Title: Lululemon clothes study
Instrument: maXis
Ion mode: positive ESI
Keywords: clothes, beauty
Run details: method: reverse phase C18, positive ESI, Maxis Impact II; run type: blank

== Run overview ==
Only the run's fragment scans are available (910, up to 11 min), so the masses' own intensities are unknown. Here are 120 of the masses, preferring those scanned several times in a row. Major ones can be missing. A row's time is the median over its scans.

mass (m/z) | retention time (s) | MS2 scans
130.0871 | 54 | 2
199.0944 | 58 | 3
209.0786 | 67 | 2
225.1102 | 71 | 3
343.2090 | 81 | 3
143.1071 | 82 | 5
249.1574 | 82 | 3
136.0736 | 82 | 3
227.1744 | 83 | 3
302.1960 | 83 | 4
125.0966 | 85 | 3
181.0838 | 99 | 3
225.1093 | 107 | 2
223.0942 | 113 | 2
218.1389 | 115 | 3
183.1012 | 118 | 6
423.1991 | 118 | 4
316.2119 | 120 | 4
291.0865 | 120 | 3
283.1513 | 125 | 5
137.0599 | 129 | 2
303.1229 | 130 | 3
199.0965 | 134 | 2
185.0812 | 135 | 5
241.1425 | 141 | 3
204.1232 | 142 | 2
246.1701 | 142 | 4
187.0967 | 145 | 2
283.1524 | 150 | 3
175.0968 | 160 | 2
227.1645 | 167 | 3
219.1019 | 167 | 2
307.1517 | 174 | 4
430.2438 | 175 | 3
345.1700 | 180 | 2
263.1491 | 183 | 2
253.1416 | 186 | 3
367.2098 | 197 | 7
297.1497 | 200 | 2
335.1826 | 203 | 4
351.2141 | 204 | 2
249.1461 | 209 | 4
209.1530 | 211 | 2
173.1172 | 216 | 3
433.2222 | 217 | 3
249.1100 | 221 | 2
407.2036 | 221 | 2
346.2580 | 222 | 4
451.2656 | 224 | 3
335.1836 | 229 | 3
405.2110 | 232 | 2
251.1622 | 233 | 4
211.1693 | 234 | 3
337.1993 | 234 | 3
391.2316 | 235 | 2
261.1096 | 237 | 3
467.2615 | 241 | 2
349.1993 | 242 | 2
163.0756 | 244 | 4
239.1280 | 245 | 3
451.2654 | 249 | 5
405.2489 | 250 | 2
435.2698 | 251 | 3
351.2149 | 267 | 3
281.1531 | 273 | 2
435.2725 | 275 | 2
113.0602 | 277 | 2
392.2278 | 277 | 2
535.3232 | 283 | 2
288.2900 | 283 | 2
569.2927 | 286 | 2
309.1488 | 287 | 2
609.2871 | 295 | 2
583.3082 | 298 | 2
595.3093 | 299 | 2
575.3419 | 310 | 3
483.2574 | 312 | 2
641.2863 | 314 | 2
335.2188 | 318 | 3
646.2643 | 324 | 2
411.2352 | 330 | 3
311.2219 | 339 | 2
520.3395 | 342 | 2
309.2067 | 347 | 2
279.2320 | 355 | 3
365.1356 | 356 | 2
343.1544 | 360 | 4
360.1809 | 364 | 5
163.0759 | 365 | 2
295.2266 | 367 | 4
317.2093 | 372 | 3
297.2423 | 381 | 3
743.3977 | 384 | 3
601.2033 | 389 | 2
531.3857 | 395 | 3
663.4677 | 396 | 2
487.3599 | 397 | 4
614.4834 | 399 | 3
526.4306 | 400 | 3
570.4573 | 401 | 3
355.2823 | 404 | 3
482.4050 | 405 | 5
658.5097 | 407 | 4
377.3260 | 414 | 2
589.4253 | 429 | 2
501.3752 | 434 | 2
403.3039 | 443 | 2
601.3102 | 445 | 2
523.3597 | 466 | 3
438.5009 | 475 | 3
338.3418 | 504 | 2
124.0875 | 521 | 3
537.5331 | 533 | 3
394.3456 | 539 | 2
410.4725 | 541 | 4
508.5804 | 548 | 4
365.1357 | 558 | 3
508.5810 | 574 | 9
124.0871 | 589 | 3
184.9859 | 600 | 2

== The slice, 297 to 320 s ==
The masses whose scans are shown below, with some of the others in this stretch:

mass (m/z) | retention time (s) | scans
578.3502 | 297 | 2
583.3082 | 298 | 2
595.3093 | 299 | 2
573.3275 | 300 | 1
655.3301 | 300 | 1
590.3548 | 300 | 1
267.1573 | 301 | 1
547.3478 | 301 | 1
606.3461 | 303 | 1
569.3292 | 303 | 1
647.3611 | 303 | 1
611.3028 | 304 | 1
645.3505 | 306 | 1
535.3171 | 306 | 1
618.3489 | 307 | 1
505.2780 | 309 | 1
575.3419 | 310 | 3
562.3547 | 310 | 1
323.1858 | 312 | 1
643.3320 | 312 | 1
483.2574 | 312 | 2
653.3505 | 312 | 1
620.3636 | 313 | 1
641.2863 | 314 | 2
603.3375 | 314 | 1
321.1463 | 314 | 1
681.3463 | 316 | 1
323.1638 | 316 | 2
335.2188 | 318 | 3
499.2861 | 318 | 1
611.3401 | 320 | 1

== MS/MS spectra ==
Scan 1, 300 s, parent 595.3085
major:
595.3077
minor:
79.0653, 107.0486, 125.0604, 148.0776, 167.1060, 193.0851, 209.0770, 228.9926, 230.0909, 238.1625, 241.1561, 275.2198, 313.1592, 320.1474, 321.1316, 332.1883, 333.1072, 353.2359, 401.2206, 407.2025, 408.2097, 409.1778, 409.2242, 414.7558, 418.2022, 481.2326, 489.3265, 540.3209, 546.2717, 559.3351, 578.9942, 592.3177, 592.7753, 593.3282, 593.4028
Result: Tentative composition C29H48NaO11+. Another ion of the same compound would help confirm this.

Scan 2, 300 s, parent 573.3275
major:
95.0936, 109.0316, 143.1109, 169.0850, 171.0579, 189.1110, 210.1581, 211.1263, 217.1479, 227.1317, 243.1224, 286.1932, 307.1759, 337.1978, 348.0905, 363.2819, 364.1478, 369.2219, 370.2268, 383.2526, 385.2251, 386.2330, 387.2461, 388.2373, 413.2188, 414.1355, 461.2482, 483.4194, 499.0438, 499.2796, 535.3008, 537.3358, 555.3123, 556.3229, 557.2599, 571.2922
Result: Tentative composition C29H49O11+. Another ion of the same compound would help confirm this. Some main peaks are unassigned, so the spectrum may be mixed.

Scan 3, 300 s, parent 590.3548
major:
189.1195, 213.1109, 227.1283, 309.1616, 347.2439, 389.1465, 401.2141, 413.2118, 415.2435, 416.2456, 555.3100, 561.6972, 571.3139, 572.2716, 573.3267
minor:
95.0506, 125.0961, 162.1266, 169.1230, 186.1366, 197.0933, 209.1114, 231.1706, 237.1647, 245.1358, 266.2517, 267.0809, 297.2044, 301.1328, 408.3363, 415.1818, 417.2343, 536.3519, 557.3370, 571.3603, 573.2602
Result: Tentative composition C29H52NO11+. This scan alone may not settle the call. Confidence 0.75.
Fragment ions:
  95.0506 C6H7O+
  125.0961 C8H13O+
  162.1266 C11H16N+
  169.1230 C10H17O2+
  213.1109 C11H17O4+
  227.1283 C12H19O4+
  237.1647 C18H21+
  245.1358 C12H21O5+
  267.0809 C20H11O+
  297.2044 C17H29O4+
  309.1616 C24H21+
  347.2439 C18H35O6+
  389.1465 C17H25O10+
  401.2141 C20H33O8+
  408.3363 C21H46NO6+
  416.2456 C17H38NO10+
  417.2343 C17H37O11+
  573.3267 C29H49O11+

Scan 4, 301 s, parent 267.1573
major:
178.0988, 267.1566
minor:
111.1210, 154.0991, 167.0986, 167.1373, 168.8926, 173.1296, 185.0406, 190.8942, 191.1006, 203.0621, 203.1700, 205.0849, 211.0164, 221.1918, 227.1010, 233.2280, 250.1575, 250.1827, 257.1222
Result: Tentative composition C15H23O4+. This scan alone may not settle the call. Some main peaks are unassigned, so the spectrum may be mixed.

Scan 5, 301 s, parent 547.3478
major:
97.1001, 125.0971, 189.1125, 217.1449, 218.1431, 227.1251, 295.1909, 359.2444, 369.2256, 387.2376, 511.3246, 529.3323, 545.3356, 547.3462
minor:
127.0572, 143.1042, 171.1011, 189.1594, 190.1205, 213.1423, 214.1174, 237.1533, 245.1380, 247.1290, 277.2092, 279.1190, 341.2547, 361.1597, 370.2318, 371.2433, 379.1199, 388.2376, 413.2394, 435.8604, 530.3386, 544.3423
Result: Tentative composition C28H51O10+.
Fragment ions:
  97.1001 C7H13+
  125.0971 C8H13O+
  171.1011 C9H15O3+
  189.1125 C9H17O4+
  217.1449 C11H21O4+
  245.1380 C12H21O5+
  295.1909 C17H27O4+
  359.2444 C19H35O6+
  369.2256 C20H33O6+
  371.2433 C20H35O6+
  387.2376 C20H35O7+
  413.2394 C18H37O10+
  511.3246 C28H47O8+
  529.3323 C28H49O9+
  547.3462 C28H51O10+ (precursor)

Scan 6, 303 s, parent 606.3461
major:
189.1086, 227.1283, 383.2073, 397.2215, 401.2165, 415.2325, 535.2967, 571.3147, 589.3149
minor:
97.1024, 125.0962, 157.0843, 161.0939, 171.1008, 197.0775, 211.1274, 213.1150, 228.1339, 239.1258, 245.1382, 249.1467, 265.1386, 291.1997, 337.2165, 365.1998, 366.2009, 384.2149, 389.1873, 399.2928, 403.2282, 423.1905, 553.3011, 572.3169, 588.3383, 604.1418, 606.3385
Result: Ion formula C29H52NO12+; adduct and structure open. This scan alone may not settle the call. Confidence 0.95.
Fragment ions:
  97.1024 C7H13+
  125.0962 C8H13O+
  157.0843 C8H13O3+
  171.1008 C9H15O3+
  227.1283 C12H19O4+
  239.1258 C13H19O4+
  245.1382 C12H21O5+
  249.1467 C15H21O3+
  383.2073 C20H31O7+
  397.2215 C21H33O7+
  399.2928 C26H39O3+
  401.2165 C20H33O8+
  403.2282 C20H35O8+
  415.2325 C21H35O8+
  423.1905 C18H31O11+
  553.3011 C29H45O10+
  571.3147 C29H47O11+
  588.3383 C29H50NO11+

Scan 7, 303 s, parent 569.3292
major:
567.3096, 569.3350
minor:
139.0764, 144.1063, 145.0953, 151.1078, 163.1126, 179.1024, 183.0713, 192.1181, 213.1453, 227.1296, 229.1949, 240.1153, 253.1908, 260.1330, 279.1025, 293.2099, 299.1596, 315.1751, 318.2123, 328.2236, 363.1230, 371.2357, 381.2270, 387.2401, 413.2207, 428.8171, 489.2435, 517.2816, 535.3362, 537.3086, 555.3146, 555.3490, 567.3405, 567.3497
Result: Tentative composition C28H50NaO10+. Another ion of the same compound would help confirm this. Confidence 0.82.
Fragment ions:
  139.0764 C8H11O2+
  151.1078 C8H16NaO+
  163.1126 C11H15O+
  179.1024 C9H16NaO2+
  213.1453 C10H22NaO3+
  227.1296 C12H19O4+
  315.1751 C14H28NaO6+
  363.1230 C13H24NaO10+
  413.2207 C21H33O8+
  537.3086 C27H46NaO9+
  555.3146 C27H48NaO10+
  569.3350 C28H50NaO10+ (precursor)

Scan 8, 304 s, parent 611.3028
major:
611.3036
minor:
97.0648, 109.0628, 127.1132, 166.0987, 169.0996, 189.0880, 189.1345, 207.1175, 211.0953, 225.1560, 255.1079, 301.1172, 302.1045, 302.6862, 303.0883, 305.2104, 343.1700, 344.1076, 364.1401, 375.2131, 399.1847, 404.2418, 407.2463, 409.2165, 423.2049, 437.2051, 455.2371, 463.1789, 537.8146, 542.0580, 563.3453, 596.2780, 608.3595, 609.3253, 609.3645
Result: Tentative composition C29H48NaO12+.
Fragment ions:
  97.0648 C6H9O+
  109.0628 C5H10NaO+
  127.1132 C8H15O+
  189.0880 C10H14NaO2+
  207.1175 C16H15+
  255.1079 C9H19O8+
  303.0883 C16H15O6+
  343.1700 C15H28NaO7+
  399.1847 C16H31O11+
  407.2463 C23H35O6+
  409.2165 C20H34NaO7+
  423.2049 C22H31O8+
  437.2051 C19H33O11+
  611.3036 C29H48NaO12+ (precursor)

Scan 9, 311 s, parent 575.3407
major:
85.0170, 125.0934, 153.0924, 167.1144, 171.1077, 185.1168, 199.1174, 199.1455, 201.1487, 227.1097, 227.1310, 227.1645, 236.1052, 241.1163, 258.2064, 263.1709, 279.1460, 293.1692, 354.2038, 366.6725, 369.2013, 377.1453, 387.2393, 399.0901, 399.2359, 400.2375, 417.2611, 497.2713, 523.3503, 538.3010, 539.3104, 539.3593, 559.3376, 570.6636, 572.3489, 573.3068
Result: Ion formula C29H51O11+; adduct and structure open. This scan alone may not settle the call. Some main peaks are unassigned, so the spectrum may be mixed.

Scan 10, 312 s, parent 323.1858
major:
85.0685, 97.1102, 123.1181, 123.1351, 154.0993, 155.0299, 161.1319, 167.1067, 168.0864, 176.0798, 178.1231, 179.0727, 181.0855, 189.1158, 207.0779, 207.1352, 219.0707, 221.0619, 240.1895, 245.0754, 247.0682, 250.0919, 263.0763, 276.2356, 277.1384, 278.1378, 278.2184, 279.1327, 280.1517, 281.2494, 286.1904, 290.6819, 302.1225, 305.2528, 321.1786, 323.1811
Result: Tentative composition C18H27O5+. The call may need more than this one scan. Some main peaks are unassigned, so the spectrum may be mixed.

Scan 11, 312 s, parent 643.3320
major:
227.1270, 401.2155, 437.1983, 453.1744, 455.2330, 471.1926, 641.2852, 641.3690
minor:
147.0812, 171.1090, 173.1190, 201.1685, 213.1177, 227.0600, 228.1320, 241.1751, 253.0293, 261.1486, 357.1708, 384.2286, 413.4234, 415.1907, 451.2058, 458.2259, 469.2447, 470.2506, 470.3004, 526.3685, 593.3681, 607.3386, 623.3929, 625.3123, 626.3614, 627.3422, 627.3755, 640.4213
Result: Tentative composition C30H52NaO13+. Another ion of the same compound would help confirm this.

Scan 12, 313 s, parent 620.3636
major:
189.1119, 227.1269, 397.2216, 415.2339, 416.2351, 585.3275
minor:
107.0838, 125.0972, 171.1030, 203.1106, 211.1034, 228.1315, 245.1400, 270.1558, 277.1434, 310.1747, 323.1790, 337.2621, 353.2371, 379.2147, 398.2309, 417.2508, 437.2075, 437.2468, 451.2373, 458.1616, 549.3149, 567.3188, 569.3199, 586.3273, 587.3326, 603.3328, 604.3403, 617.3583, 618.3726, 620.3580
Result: Tentative composition C30H54NO12+.
Fragment ions:
  107.0838 C8H11+
  125.0972 C8H13O+
  171.1030 C9H15O3+
  189.1119 C9H17O4+
  227.1269 C12H19O4+
  245.1400 C12H21O5+
  270.1558 C10H24NO7+
  277.1434 C16H21O4+
  323.1790 C25H23+
  397.2216 C21H33O7+
  415.2339 C21H35O8+
  417.2508 C21H37O8+
  567.3188 C30H47O10+
  585.3275 C30H49O11+
  586.3273 C29H48NO11+
  603.3328 C30H51O12+
  604.3403 C29H50NO12+
  620.3580 C30H54NO12+ (precursor)

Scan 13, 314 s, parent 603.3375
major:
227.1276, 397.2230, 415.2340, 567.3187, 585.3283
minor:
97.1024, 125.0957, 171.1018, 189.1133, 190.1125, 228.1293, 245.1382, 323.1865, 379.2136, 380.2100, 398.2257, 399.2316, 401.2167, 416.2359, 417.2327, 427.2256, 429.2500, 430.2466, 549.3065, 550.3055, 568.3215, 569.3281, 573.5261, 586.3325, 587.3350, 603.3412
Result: Tentative composition C30H51O12+.
Fragment ions:
  125.0957 C8H13O+
  171.1018 C9H15O3+
  189.1133 C9H17O4+
  227.1276 C12H19O4+
  245.1382 C12H21O5+
  397.2230 C21H33O7+
  415.2340 C21H35O8+
  417.2327 C17H37O11+
  567.3187 C30H47O10+
  585.3283 C30H49O11+
  603.3412 C30H51O12+ (precursor)

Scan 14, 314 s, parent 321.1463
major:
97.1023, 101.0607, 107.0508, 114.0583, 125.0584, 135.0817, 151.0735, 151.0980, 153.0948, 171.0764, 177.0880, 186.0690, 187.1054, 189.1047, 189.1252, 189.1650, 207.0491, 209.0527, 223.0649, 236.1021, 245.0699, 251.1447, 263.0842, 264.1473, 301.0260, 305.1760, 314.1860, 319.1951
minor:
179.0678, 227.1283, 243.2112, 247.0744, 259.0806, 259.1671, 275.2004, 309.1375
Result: Losses from the precursor: C5H8O4 to 189.1047. Small ions: 97.1023 C7H13+.

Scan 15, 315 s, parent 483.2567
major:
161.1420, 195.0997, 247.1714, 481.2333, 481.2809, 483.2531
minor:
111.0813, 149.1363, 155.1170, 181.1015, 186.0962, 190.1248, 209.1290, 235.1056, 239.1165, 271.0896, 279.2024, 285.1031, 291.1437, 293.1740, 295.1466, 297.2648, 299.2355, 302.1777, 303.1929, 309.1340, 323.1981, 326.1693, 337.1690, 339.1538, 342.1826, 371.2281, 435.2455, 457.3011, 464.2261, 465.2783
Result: Tentative composition C23H40NaO9+. Another ion of the same compound would help confirm this.

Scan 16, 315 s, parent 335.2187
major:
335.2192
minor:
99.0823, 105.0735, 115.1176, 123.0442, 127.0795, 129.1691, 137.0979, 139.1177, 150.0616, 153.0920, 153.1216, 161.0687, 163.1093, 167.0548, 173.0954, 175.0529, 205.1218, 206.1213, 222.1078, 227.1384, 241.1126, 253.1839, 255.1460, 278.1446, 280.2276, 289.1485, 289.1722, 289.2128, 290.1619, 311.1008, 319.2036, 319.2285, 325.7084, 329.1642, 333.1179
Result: Tentative composition C18H32NaO4+. Another ion of the same compound would help confirm this.

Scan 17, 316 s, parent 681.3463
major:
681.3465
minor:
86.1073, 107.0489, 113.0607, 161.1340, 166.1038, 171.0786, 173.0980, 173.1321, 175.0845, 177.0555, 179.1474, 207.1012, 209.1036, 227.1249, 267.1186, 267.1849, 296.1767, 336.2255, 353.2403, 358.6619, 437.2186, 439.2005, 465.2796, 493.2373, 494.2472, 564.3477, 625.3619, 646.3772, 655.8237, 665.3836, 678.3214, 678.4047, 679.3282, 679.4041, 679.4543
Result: Tentative composition C33H54NaO13+. Another ion of the same compound would help confirm this. Confidence 0.68.
Fragment ions:
  107.0489 C7H7O+
  113.0607 C6H9O2+
  161.1340 C12H17+
  173.0980 C12H13O+
  177.0555 C10H9O3+
  209.1036 C8H17O6+
  227.1249 C10H20NaO4+
  439.2005 C22H31O9+
  493.2373 C24H38NaO9+
  681.3465 C33H54NaO13+ (precursor)

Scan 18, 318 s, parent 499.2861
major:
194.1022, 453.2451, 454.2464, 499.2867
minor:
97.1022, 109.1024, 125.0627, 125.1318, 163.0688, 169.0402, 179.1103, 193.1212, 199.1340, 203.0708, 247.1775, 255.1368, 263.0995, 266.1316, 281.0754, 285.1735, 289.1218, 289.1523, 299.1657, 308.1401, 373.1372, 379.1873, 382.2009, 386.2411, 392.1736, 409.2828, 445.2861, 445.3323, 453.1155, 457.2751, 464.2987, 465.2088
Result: Losses from the precursor: C2H2O to 457.2751, C2H6O to 453.2451. Small ions: 125.1318 C9H17+, 109.1024 C8H13+, 97.1022 C7H13+.

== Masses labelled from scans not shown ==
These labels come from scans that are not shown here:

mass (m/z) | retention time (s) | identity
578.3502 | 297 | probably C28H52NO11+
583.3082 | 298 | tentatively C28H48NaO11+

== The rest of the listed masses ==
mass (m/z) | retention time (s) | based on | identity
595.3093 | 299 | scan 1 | tentatively C29H48NaO11+
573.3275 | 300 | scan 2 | tentatively C29H49O11+ (the spectrum may be mixed)
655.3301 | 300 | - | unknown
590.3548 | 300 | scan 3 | tentatively C29H52NO11+
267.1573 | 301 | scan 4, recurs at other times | tentatively C15H23O4+ (the spectrum may be mixed) (perhaps background, or a peak's tail)
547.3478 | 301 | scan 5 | tentatively C28H51O10+
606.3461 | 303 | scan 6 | probably C29H52NO12+
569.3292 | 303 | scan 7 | tentatively C28H50NaO10+
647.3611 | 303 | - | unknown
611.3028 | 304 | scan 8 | tentatively C29H48NaO12+
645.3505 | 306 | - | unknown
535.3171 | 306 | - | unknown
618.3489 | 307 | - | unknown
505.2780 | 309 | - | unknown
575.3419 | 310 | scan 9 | probably C29H51O11+ (the spectrum may be mixed)
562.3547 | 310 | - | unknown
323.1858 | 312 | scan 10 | tentatively C18H27O5+ (the spectrum may be mixed)
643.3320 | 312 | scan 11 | tentatively C30H52NaO13+
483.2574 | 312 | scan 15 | tentatively C23H40NaO9+
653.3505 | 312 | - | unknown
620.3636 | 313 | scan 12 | tentatively C30H54NO12+
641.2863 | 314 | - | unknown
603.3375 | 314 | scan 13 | tentatively C30H51O12+
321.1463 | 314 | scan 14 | unknown
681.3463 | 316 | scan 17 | tentatively C33H54NaO13+
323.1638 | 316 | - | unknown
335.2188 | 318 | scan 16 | tentatively C18H32NaO4+
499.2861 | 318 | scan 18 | unknown
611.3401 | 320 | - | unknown